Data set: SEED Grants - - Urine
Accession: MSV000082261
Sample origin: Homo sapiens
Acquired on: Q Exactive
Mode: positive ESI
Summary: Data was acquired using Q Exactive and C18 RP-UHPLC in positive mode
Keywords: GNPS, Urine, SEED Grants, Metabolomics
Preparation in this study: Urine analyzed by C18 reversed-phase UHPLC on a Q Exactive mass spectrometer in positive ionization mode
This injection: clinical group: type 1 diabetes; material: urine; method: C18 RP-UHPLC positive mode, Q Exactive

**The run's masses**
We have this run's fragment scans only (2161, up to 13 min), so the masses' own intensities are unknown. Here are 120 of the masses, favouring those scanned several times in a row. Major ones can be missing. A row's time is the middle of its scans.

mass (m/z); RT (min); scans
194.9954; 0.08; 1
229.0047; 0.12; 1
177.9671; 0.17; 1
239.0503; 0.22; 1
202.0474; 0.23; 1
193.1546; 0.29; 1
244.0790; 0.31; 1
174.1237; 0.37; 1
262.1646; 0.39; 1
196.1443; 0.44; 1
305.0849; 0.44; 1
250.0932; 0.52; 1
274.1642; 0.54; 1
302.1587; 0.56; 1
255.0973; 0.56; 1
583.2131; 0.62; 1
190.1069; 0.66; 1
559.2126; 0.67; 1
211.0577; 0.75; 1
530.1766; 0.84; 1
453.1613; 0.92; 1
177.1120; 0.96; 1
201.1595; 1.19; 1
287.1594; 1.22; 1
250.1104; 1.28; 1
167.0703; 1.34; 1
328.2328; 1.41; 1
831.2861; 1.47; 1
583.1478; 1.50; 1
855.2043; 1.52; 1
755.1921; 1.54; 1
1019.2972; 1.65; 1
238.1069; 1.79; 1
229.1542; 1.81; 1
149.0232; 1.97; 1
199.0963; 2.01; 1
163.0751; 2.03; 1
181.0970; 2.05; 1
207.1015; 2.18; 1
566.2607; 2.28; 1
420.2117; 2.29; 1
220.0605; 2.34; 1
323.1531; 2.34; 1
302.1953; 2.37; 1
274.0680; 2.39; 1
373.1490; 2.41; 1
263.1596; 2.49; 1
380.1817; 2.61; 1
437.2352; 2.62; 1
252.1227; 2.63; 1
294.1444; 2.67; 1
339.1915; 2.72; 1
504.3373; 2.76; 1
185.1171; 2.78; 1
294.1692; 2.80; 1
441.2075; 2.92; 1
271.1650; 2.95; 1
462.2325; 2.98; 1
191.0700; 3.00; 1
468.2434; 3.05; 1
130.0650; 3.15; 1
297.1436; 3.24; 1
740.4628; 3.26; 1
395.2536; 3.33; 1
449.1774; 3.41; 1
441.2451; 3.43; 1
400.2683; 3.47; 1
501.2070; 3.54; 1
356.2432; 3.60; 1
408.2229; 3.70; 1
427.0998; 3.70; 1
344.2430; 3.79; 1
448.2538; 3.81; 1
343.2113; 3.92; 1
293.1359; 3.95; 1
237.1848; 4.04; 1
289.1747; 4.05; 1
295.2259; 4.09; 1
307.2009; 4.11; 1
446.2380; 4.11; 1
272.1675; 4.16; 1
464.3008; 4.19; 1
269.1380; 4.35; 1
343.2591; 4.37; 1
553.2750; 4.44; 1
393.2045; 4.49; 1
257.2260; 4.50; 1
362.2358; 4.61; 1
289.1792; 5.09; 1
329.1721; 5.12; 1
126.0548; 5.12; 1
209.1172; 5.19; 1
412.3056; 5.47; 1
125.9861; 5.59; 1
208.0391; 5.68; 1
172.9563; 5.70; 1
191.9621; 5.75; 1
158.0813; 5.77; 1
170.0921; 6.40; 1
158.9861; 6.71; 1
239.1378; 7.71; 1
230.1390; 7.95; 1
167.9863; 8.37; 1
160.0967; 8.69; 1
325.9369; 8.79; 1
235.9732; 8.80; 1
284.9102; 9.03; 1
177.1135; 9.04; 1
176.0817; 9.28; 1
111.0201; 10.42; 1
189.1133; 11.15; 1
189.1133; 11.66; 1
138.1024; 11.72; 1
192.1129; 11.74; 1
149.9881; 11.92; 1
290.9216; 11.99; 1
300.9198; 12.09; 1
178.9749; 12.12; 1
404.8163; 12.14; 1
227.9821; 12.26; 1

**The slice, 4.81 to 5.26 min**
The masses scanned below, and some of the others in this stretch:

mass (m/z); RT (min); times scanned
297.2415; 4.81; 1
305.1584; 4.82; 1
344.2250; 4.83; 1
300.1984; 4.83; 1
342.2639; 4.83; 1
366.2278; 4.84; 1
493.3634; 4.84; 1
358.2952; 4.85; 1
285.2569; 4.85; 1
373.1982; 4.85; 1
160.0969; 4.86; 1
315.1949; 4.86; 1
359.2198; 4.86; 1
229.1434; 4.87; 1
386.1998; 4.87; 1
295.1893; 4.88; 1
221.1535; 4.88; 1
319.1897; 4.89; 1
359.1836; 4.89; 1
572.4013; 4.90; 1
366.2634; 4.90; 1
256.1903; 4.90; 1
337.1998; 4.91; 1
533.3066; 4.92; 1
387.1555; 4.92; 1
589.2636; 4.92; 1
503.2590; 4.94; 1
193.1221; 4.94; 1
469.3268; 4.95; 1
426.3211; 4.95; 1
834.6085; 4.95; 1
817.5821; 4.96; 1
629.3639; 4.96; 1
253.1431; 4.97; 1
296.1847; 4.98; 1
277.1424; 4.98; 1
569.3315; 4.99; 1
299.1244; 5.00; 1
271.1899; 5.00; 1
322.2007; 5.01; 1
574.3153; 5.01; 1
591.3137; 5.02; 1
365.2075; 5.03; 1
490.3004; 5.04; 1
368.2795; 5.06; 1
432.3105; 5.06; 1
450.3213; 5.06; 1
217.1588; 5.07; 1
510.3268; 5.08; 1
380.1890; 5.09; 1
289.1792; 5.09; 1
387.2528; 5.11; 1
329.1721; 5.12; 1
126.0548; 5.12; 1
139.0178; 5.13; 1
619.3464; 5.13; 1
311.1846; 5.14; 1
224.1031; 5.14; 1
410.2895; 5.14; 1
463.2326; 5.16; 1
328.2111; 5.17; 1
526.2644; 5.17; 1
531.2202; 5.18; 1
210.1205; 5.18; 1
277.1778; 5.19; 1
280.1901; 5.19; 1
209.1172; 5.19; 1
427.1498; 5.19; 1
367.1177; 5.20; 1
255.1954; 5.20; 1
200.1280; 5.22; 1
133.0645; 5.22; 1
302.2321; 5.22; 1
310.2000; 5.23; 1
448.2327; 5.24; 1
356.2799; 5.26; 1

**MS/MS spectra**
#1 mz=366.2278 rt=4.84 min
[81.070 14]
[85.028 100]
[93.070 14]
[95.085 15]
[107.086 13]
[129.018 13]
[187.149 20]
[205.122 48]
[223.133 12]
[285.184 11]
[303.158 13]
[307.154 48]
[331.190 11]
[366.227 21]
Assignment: Ion formula probably C20H32NO5+. (p = 0.83).
Peaks: 81.070 C6H9+ | 85.028 C4H5O2+ | 93.070 C7H9+ | 95.085 C7H11+ | 107.086 C8H11+ | 129.018 C5H5O4+ | 187.149 C14H19+ | 205.122 C13H17O2+ | 223.133 C13H19O3+ | 285.184 C19H25O2+ | 303.158 C18H23O4+ | 307.154 C17H23O5+ loss of C3H9N | 331.190 C20H27O4+ loss of H2O + NH3 | 366.227 precursor

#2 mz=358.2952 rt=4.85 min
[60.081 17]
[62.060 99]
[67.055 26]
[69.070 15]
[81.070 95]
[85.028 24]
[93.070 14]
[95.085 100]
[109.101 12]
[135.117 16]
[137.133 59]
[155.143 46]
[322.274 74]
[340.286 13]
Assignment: The ion is C20H40NO4+. (p = 0.99).
Peaks: 60.081 C3H10N+ | 62.060 C2H8NO+ | 67.055 C5H7+ | 69.070 C5H9+ | 81.070 C6H9+ | 85.028 C4H5O2+ | 93.070 C7H9+ | 95.085 C7H11+ | 109.101 C8H13+ | 135.117 C10H15+ | 137.133 C10H17+ | 155.143 C10H19O+ | 322.274 C20H36NO2+ loss of 2 H2O | 340.286 C20H38NO3+ loss of H2O

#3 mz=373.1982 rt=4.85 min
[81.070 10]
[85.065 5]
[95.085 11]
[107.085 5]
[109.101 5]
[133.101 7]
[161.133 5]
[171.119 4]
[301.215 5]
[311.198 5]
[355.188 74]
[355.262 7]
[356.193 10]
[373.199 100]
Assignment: Likely formula C20H30O5 ([M+Na]+, ion C20H30NaO5+). (p = 0.97).
Peaks: 81.070 C6H9+ | 85.065 C5H9O+ | 95.085 C7H11+ | 107.085 C8H11+ | 109.101 C8H13+ | 133.101 C10H13+ | 161.133 C12H17+ | 301.215 C18H30NaO2+ loss of C2O3 | 311.198 C19H28NaO2+ loss of CH2O3 | 355.188 C20H28NaO4+ loss of H2O | 373.199 precursor

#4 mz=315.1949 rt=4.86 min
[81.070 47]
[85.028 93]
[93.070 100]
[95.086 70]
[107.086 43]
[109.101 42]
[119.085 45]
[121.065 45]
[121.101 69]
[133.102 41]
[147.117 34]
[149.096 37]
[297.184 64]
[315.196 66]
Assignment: The ion is C20H27O3+. (p = 1.00).
Peaks: 81.070 C6H9+ | 85.028 C4H5O2+ | 93.070 C7H9+ | 95.086 C7H11+ | 107.086 C8H11+ | 109.101 C8H13+ | 119.085 C9H11+ | 121.065 C8H9O+ | 121.101 C9H13+ | 133.102 C10H13+ | 147.117 C11H15+ | 149.096 C10H13O+ | 297.184 C20H25O2+ loss of H2O | 315.196 precursor

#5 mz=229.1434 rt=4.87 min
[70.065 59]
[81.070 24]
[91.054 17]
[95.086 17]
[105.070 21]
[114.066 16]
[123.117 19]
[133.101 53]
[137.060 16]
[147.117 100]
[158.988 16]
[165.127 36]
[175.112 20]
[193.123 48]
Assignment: Losses from the precursor: 2 H2O to 193.123, 3 H2O to 175.112, CH2O2 + H2O to 165.127. Fragments with one fitting formula: 165.127 C11H17O+, 123.117 C9H15+, 95.086 C7H11+, 81.070 C6H9+, 70.065 C4H8N+. Possible markers: 70.065 (proline immonium).

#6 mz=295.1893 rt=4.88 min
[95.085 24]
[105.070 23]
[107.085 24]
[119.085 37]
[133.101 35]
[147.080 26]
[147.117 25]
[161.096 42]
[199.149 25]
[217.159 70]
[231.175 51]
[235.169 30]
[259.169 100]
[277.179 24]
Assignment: The ion is C17H27O4+. (p = 0.96).
Peaks: 95.085 C7H11+ | 105.070 C8H9+ | 107.085 C8H11+ | 119.085 C9H11+ | 133.101 C10H13+ | 147.080 C10H11O+ | 147.117 C11H15+ | 161.096 C11H13O+ | 199.149 C15H19+ | 217.159 C15H21O+ loss of C2H6O3 | 231.175 C16H23O+ loss of CH2O2 + H2O | 235.169 C15H23O2+ loss of C2H4O2 | 259.169 C17H23O2+ loss of 2 H2O | 277.179 C17H25O3+ loss of H2O

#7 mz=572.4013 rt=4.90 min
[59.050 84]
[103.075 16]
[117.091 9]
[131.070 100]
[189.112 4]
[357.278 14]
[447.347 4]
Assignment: Likely formula C27H54O11 ([M+NH4]+, ion C27H58NO11+). (p = 0.98).
Peaks: 59.050 C3H7O+ | 103.075 C5H11O2+ | 117.091 C6H13O2+ | 131.070 C6H11O3+ | 189.112 C9H17O4+
Chance of each structure for C27H54O11 [M+NH4]+: CC(O)COC(C)COC(C)COC(C)COC(C)COC(C)COC(C)COC(C)COC(C)C(=O)O (in silico) 0.10 | CC(O)COC(C)COC(C)COC(C)C(=O)OC(C)COC(C)COC(C)COC(C)COC(C)CO 0.08 | CC(O)COC(C)COC(C)COC(C)COC(C)COC(C)COC(C)COC(C)COCCC(=O)O 0.07 | other 0.75

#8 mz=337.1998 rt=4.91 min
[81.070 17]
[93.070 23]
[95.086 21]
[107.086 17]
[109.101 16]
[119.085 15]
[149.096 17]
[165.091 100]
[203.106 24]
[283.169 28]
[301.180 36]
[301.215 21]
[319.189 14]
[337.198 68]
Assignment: Losses from the precursor: H2O to 319.189, 2 H2O to 301.180, 3 H2O to 283.169. Ranked ion formulas (unconfirmed): C19H29O5+, score 0.85. Assuming C19H29O5+: assigned ions: 319.189 C19H27O4+, 301.180 C19H25O3+, 283.169 C19H23O2+, 203.106 C13H15O2+, 165.091 C10H13O2+, 149.096 C10H13O+, 119.085 C9H11+, 109.101 C8H13+, 107.086 C8H11+, 95.086 C7H11+, 93.070 C7H9+, 81.070 C6H9+. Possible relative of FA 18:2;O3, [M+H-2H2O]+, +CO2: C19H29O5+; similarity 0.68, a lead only.

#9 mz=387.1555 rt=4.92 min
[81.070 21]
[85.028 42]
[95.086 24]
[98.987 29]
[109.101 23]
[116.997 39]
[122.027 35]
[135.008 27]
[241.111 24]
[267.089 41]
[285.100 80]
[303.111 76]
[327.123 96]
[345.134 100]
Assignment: Fragments with one fitting formula: 109.101 C8H13+, 95.086 C7H11+, 85.028 C4H5O2+, 81.070 C6H9+. Ranked ion formulas (unconfirmed): C20H23N2O6+, score 0.23.

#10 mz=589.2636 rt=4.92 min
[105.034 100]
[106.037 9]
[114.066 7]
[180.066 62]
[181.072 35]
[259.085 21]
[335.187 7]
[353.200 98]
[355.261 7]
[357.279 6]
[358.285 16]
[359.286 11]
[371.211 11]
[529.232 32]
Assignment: Fragments with one fitting formula: 114.066 C4H8N3O+.

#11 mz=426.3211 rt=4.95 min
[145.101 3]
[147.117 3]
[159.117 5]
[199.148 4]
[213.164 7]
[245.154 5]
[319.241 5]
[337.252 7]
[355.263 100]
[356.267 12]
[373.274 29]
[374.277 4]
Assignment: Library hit: cholic acid; C24H40O5; [M+NH4]+; CC(CCC(=O)O)C1CCC2C3C(O)CC4CC(O)CCC4(C)C3CC(O)C12C. Stereochemistry is not determined.
Peaks: 145.101 C11H13+ | 147.117 C11H15+ | 159.117 C12H15+ | 199.148 C15H19+ | 213.164 C16H21+ | 337.252 C24H33O+ | 355.263 C24H35O2+ | 373.274 C24H37O3+ loss of 2 H2O + NH3

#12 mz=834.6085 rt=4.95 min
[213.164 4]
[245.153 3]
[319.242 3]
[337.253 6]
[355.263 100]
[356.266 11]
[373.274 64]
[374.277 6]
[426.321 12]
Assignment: Appears at about the same time as scan 11, and together they fit one molecule, C24H40O5, as [M+NH4]+ there and [2M+NH4]+ here. The ion is then C48H84NO10+.
Peaks: 337.253 C24H33O+ | 355.263 C24H35O2+ | 373.274 C24H37O3+ | 426.321 C24H44NO5+

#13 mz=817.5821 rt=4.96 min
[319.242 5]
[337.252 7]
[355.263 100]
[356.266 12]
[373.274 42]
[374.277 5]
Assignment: Appears at about the same time as scan 11, and together they fit one molecule, C24H40O5, as [M+NH4]+ there and [2M+H]+ here. The ion is then C48H81O10+.
Peaks: 319.242 C24H31+ | 337.252 C24H33O+ | 355.263 C24H35O2+ | 373.274 C24H37O3+

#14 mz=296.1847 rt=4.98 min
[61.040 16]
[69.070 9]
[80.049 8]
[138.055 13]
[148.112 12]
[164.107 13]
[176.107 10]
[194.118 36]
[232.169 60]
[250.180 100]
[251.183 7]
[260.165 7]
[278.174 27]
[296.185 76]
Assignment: Likely formula C16H25NO4 ([M+H]+, ion C16H26NO4+). (p = 0.94). Likely class: Carboxylic acids and derivatives.
Peaks: 69.070 C5H9+ | 80.049 C5H6N+ | 138.055 C7H8NO2+ | 148.112 C10H14N+ | 164.107 C10H14NO+ | 176.107 C11H14NO+ | 194.118 C11H16NO2+ | 232.169 C15H22NO+ loss of CH2O2 + H2O | 250.180 C15H24NO2+ loss of CH2O2 | 260.165 C16H22NO2+ loss of 2 H2O | 278.174 C16H24NO3+ loss of H2O | 296.185 precursor

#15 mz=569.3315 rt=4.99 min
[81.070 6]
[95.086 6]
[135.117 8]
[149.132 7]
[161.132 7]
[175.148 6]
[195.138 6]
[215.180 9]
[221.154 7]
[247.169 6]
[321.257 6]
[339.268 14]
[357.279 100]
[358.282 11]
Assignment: Likely CC(CCC(=O)O)C1CCC2C3C(O)CC4CC(OC5OC(C(=O)O)C(O)C(O)C5O)CCC4(C)C3CCC12C or a close isomer (C30H48O10, [M+H]+). (p = 0.86).
Peaks: 81.070 C6H9+ | 95.086 C7H11+ | 135.117 C10H15+ | 149.132 C11H17+ | 161.132 C12H17+ | 175.148 C13H19+ | 195.138 C12H19O2+ | 215.180 C16H23+ | 221.154 C14H21O2+ | 247.169 C16H23O2+ | 339.268 C24H35O+ | 357.279 C24H37O2+

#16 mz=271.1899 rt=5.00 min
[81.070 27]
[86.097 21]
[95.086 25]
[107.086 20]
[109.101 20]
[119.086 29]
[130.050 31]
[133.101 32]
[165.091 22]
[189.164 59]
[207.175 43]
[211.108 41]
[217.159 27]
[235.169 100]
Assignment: Losses from the precursor: 2 H2O to 235.169, 3 H2O to 217.159, CH2O2 + H2O to 207.175. Fragments with one fitting formula: 109.101 C8H13+, 107.086 C8H11+, 95.086 C7H11+, 86.097 C5H12N+, 81.070 C6H9+. Possible markers: 86.097 (leucine or isoleucine immonium).

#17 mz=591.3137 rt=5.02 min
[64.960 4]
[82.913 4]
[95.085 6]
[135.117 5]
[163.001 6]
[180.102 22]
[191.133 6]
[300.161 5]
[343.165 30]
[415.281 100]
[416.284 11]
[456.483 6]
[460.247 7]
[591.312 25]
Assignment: Comes out with scan 15, and together they fit one molecule, C30H48O10, as [M+H]+ there and [M+Na]+ here. Without that clue: [M+Na]+ of C30H48O10; a weak lead is deoxycholic acid 3-glucuronide, CC(CCC(=O)O)C1CCC2C3CCC4CC(OC5OC(C(=O)O)C(O)C(O)C5O)CCC4(C)C3CC(O)C12C or something close to it. (p = 0.51).
Peaks: 95.085 C7H11+ | 135.117 C10H15+ | 163.001 C6H4NaO4+ | 415.281 C24H40NaO4+ | 591.312 precursor

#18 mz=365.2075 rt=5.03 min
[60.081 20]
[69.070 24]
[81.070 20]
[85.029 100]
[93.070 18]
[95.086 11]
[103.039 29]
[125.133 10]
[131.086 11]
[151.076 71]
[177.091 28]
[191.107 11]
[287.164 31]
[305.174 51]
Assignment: Fragments with one fitting formula: 151.076 C9H11O2+, 131.086 C10H11+, 125.133 C9H17+, 103.039 C4H7O3+, 95.086 C7H11+, 93.070 C7H9+, 85.029 C4H5O2+, 81.070 C6H9+, 69.070 C5H9+, 60.081 C3H10N+. Possible markers: 85.029 (the acylcarnitine marker). Ranked ion formulas (unconfirmed): C19H29N2O5+, score 0.40.

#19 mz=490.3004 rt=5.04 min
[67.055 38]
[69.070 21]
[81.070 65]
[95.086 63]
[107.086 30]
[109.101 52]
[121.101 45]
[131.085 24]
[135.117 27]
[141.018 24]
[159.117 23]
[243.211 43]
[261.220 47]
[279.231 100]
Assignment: Likely formula C24H40O9 ([M+NH4]+, ion C24H44NO9+). (p = 0.97).
Peaks: 67.055 C5H7+ | 69.070 C5H9+ | 81.070 C6H9+ | 95.086 C7H11+ | 107.086 C8H11+ | 109.101 C8H13+ | 121.101 C9H13+ | 131.085 C10H11+ | 135.117 C10H15+ | 141.018 C6H5O4+ | 159.117 C12H15+ | 243.211 C18H27+ | 261.220 C18H29O+ | 279.231 C18H31O2+

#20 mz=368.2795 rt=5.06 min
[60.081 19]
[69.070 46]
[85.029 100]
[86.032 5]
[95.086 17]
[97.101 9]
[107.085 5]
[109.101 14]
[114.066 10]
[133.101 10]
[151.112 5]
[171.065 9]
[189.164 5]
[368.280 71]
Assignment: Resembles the [M+H]+ spectrum of CAR 18:2 (m/z 424.3421); the precursor differs by -C4H8. Formula C21H37NO4, [M+H]+. The scaffold is a hypothesis.
Peaks: 60.081 C3H10N+ | 69.070 C5H9+ | 85.029 C4H5O2+ | 95.086 C7H11+ | 97.101 C7H13+ | 109.101 C8H13+ | 189.164 C14H21+ | 368.280 precursor

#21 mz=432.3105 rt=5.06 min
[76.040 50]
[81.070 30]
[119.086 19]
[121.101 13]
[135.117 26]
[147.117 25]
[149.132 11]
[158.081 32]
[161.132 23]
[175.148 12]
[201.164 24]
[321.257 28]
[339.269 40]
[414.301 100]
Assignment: The ion is C26H42NO4+. (p = 1.00).
Peaks: 76.040 C2H6NO2+ | 81.070 C6H9+ | 119.086 C9H11+ | 121.101 C9H13+ | 135.117 C10H15+ | 147.117 C11H15+ | 149.132 C11H17+ | 158.081 C7H12NO3+ | 161.132 C12H17+ | 175.148 C13H19+ | 201.164 C15H21+ | 321.257 C24H33+ | 339.269 C24H35O+ loss of C2H7NO3 | 414.301 C26H40NO3+ loss of H2O

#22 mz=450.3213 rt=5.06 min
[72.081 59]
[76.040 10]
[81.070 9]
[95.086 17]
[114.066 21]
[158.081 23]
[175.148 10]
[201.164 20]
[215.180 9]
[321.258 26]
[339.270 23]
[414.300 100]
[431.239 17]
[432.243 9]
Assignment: Level 3: C26H43NO5 | [M+H]+ | Glycoursodeoxycholic acid or isomer | CC(CCC(=O)NCC(=O)O)C1CCC2C3C(O)CC4CC(O)CCC4(C)C3CCC12C The spectrum does not separate it from glycodeoxycholic acid (CC(CCC(=O)NCC(=O)O)C1CCC2C3CCC4CC(O)CCC4(C)C3CC(O)C12C).
Peaks: 76.040 C2H6NO2+ | 81.070 C6H9+ | 95.086 C7H11+ | 158.081 C7H12NO3+ | 175.148 C13H19+ | 201.164 C15H21+ | 215.180 C16H23+ | 321.258 C24H33+ | 339.270 C24H35O+ | 414.300 C26H40NO3+ loss of 2 H2O

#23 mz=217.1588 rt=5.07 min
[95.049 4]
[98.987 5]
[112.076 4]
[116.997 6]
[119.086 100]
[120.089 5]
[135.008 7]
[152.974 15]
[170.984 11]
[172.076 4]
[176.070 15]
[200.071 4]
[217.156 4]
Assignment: The ion is C15H21O+. Another ion of the same compound would help confirm this. (p = 0.92).
Peaks: 119.086 C9H11+ loss of C6H10O

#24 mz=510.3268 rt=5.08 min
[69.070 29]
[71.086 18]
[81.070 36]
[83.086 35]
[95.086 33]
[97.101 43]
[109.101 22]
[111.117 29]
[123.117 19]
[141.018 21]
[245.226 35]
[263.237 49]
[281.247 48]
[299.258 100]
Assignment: Likely formula C24H44O10 ([M+NH4]+, ion C24H48NO10+). (p = 0.93).
Peaks: 69.070 C5H9+ | 71.086 C5H11+ | 81.070 C6H9+ | 83.086 C6H11+ | 95.086 C7H11+ | 97.101 C7H13+ | 109.101 C8H13+ | 111.117 C8H15+ | 123.117 C9H15+ | 141.018 C6H5O4+ | 245.226 C18H29+ | 263.237 C18H31O+ | 281.247 C18H33O2+ | 299.258 C18H35O3+

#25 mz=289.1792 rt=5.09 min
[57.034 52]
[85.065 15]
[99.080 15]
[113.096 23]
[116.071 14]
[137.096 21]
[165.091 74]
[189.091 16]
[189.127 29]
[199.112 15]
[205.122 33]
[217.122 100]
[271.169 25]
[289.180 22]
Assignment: The ion is C18H25O3+. (p = 0.99).
Peaks: 57.034 C3H5O+ | 85.065 C5H9O+ | 99.080 C6H11O+ | 113.096 C7H13O+ | 137.096 C9H13O+ | 165.091 C10H13O2+ | 189.091 C12H13O2+ | 189.127 C13H17O+ | 199.112 C14H15O+ loss of C4H10O2 | 205.122 C13H17O2+ loss of C5H8O | 217.122 C14H17O2+ loss of C4H8O | 271.169 C18H23O2+ loss of H2O | 289.180 precursor

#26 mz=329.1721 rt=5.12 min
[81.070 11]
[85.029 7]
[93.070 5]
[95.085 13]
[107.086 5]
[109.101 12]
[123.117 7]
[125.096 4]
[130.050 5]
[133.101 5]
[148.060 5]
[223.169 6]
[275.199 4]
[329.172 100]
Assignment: Ion formula probably C18H26NaO4+. (p = 0.59).
Peaks: 81.070 C6H9+ | 85.029 C4H5O2+ | 93.070 C7H9+ | 95.085 C7H11+ | 107.086 C8H11+ | 109.101 C8H13+ | 123.117 C9H15+ | 125.096 C8H13O+ | 133.101 C10H13+ | 223.169 C14H23O2+ | 329.172 precursor

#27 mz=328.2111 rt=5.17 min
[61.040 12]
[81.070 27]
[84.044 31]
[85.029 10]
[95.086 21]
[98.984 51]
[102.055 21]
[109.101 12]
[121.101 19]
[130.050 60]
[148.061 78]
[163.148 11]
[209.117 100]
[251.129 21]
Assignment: The ion is C17H30NO5+. (p = 0.99).
Peaks: 81.070 C6H9+ | 84.044 C4H6NO+ | 85.029 C4H5O2+ | 95.086 C7H11+ | 102.055 C4H8NO2+ | 109.101 C8H13+ | 121.101 C9H13+ | 130.050 C5H8NO3+ | 148.061 C5H10NO4+ | 163.148 C12H19+ | 209.117 C12H17O3+ | 251.129 C14H19O4+

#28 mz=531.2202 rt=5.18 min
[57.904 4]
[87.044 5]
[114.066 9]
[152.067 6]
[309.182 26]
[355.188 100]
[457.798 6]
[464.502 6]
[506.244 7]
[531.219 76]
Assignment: The ion is C26H36NaO10+. (p = 0.98).
Peaks: 87.044 C4H7O2+ | 309.182 C19H26NaO2+ | 355.188 C20H28NaO4+ | 531.219 precursor

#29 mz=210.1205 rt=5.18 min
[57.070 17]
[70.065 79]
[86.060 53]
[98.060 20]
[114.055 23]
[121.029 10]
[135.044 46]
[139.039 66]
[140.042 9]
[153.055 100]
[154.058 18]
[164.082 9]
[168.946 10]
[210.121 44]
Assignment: Fragments with one fitting formula: 114.055 C5H8NO2+, 98.060 C5H8NO+, 86.060 C4H8NO+, 70.065 C4H8N+, 57.070 C4H9+. Possible markers: 70.065 (proline immonium).

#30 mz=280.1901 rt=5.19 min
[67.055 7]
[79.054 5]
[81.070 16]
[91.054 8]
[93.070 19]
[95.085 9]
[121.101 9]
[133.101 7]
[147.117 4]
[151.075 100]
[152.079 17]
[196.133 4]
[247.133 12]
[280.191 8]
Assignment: The ion is C16H26NO3+. (p = 0.98).
Peaks: 67.055 C5H7+ | 79.054 C6H7+ | 81.070 C6H9+ | 91.054 C7H7+ | 93.070 C7H9+ | 95.085 C7H11+ | 121.101 C9H13+ | 133.101 C10H13+ | 151.075 C9H11O2+ | 196.133 C11H18NO2+ loss of C5H8O | 280.191 precursor

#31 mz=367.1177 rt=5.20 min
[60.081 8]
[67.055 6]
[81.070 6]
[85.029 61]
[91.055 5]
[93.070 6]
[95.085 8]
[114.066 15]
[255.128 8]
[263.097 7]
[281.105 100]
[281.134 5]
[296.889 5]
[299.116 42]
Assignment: Fragments with one fitting formula: 114.066 C4H8N3O+, 95.085 C7H11+, 93.070 C7H9+, 85.029 C4H5O2+, 81.070 C6H9+, 67.055 C5H7+, 60.081 C3H10N+. Possible markers: 85.029 (the acylcarnitine marker).

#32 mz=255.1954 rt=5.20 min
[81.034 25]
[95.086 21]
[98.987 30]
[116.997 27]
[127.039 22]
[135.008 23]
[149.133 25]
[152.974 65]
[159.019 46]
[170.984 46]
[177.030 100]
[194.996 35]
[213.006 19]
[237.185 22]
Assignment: Likely formula C15H26O3 ([M+H]+, ion C15H27O3+). Much of the strong signal is not assigned to this ion.

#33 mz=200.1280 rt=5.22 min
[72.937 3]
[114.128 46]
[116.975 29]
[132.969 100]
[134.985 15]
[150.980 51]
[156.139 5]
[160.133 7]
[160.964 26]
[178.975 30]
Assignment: The ion is C10H18NO3+. Much of the strong signal is not assigned to this ion.

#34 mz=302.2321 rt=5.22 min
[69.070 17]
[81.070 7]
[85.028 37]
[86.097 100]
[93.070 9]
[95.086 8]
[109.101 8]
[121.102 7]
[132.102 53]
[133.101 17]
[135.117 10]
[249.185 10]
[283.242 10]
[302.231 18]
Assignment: The ion is C16H32NO4+. (p = 0.93).
Peaks: 69.070 C5H9+ | 81.070 C6H9+ | 85.028 C4H5O2+ | 86.097 C5H12N+ | 93.070 C7H9+ | 95.086 C7H11+ | 109.101 C8H13+ | 121.102 C9H13+ | 132.102 C6H14NO2+ | 133.101 C10H13+ | 135.117 C10H15+ | 249.185 C16H25O2+ loss of 2 H2O + NH3 | 302.231 precursor

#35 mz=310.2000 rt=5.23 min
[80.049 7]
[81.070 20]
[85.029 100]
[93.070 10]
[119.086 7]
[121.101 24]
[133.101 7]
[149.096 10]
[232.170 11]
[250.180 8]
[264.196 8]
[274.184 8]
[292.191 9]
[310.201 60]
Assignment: Ion formula probably C17H28NO4+. (p = 0.85).
Peaks: 80.049 C5H6N+ | 81.070 C6H9+ | 85.029 C4H5O2+ | 93.070 C7H9+ | 119.086 C9H11+ | 121.101 C9H13+ | 133.101 C10H13+ | 149.096 C10H13O+ | 232.170 C15H22NO+ loss of C2H6O3 | 250.180 C15H24NO2+ loss of C2H4O2 | 264.196 C16H26NO2+ loss of CH2O2 | 292.191 C17H26NO3+ loss of H2O | 310.201 precursor

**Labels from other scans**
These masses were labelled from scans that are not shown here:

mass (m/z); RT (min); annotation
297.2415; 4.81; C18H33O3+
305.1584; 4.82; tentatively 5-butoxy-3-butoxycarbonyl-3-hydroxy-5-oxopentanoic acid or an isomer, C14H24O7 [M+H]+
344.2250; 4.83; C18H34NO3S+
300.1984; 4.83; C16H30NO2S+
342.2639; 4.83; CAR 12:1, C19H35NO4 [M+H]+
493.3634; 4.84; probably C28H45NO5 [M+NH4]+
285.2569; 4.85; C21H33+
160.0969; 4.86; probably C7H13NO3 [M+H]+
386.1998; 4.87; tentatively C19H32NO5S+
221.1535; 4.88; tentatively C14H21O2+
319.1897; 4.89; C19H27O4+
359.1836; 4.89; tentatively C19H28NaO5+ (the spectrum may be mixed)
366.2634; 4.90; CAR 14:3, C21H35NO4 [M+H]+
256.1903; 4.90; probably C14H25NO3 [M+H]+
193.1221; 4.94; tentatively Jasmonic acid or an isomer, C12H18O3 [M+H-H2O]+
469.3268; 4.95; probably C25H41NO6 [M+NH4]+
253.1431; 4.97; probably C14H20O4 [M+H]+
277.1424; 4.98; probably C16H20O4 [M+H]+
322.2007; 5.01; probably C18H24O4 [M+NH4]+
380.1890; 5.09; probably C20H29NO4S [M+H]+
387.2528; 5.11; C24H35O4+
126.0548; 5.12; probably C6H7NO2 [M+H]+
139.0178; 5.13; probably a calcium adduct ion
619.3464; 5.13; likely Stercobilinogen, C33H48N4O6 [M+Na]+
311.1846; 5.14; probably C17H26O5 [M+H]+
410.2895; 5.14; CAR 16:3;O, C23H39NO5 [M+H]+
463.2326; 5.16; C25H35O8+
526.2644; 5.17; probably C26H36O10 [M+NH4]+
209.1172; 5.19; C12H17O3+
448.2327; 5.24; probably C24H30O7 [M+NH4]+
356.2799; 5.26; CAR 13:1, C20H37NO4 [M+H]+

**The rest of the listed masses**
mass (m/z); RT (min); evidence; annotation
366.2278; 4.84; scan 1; tentatively C20H32NO5+
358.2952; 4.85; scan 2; C20H40NO4+
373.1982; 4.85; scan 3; probably C20H30O5 [M+Na]+
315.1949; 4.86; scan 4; C20H27O3+
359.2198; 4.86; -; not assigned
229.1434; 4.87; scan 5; not assigned
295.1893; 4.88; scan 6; C17H27O4+
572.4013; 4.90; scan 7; probably C27H54O11 [M+NH4]+
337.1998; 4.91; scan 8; not assigned
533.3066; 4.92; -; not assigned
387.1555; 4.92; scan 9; not assigned
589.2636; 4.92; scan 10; not assigned
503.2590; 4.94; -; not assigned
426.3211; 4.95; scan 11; putatively cholic acid, C24H40O5 [M+NH4]+
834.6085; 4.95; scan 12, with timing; probably [2M+NH4]+ of the molecule that gives 426.3211 (putatively cholic acid)
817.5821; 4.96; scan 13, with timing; probably [2M+H]+ of the molecule that gives 426.3211 (putatively cholic acid)
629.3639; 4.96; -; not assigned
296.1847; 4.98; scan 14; probably C16H25NO4 [M+H]+
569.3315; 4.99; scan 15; likely CC(CCC(=O)O)C1CCC2C3C(O)CC4CC(OC5OC(C(=O)O)C(O)C(O)C5O)CCC4(C)C3CCC12C or an isomer, C30H48O10 [M+H]+
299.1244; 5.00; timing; probably [M+Na]+ of the molecule that gives 277.1424 (C16H20O4)
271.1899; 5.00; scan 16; not assigned
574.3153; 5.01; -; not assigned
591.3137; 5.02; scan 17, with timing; tentatively deoxycholic acid 3-glucuronide or an isomer, C30H48O10 [M+Na]+, though it may just be [M+Na]+ of the molecule that gives 569.3315 (C30H48O10)
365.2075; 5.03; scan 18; not assigned
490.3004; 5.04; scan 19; probably C24H40O9 [M+NH4]+
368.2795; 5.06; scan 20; probably C21H37NO4 [M+H]+
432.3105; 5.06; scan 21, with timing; probably [M+H-H2O]+ of the molecule that gives 450.3213 (tentatively Glycoursodeoxycholic acid or an isomer)
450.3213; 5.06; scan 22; tentatively Glycoursodeoxycholic acid or an isomer, C26H43NO5 [M+H]+
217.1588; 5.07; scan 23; probably C15H21O+
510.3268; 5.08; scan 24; probably C24H44O10 [M+NH4]+
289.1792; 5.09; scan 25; C18H25O3+
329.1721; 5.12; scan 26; tentatively C18H26NaO4+
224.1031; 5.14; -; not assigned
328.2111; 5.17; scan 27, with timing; probably [M+NH4]+ of the molecule that gives 311.1846 (C17H26O5)
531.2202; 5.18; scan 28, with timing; probably [M+Na]+ of the molecule that gives 526.2644 (C26H36O10)
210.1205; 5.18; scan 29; not assigned
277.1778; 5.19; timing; probably [M+Na]+ of the molecule that gives 255.1954 (C15H26O3)
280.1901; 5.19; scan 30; C16H26NO3+
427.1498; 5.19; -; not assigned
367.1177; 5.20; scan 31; not assigned
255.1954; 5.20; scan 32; probably C15H26O3 [M+H]+ (the spectrum may be mixed)
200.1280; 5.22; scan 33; probably C10H18NO3+ (the spectrum may be mixed)
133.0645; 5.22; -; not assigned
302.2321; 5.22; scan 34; C16H32NO4+
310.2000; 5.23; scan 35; tentatively C17H28NO4+

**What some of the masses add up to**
- At 4.95 min, 3 masses probably come from one molecule, putatively cholic acid (C24H40O5): 426.3211 [M+NH4]+, 817.5821 [2M+H]+ and 834.6085 [2M+NH4]+.
- At 4.98 min, 2 masses probably come from one molecule, C16H20O4: 277.1424 [M+H]+ and 299.1244 [M+Na]+.
- At 5.06 min, 2 masses probably come from one molecule, tentatively Glycoursodeoxycholic acid or an isomer (C26H43NO5): 450.3213 [M+H]+ and 432.3105 [M+H-H2O]+.
- At 5.14 min, 2 masses probably come from one molecule, C17H26O5: 311.1846 [M+H]+ and 328.2111 [M+NH4]+.
- At 5.17 min, 2 masses probably come from one molecule, C26H36O10: 526.2644 [M+NH4]+ and 531.2202 [M+Na]+.
- At 5.20 min, 2 masses probably come from one molecule, C15H26O3: 255.1954 [M+H]+ and 277.1778 [M+Na]+.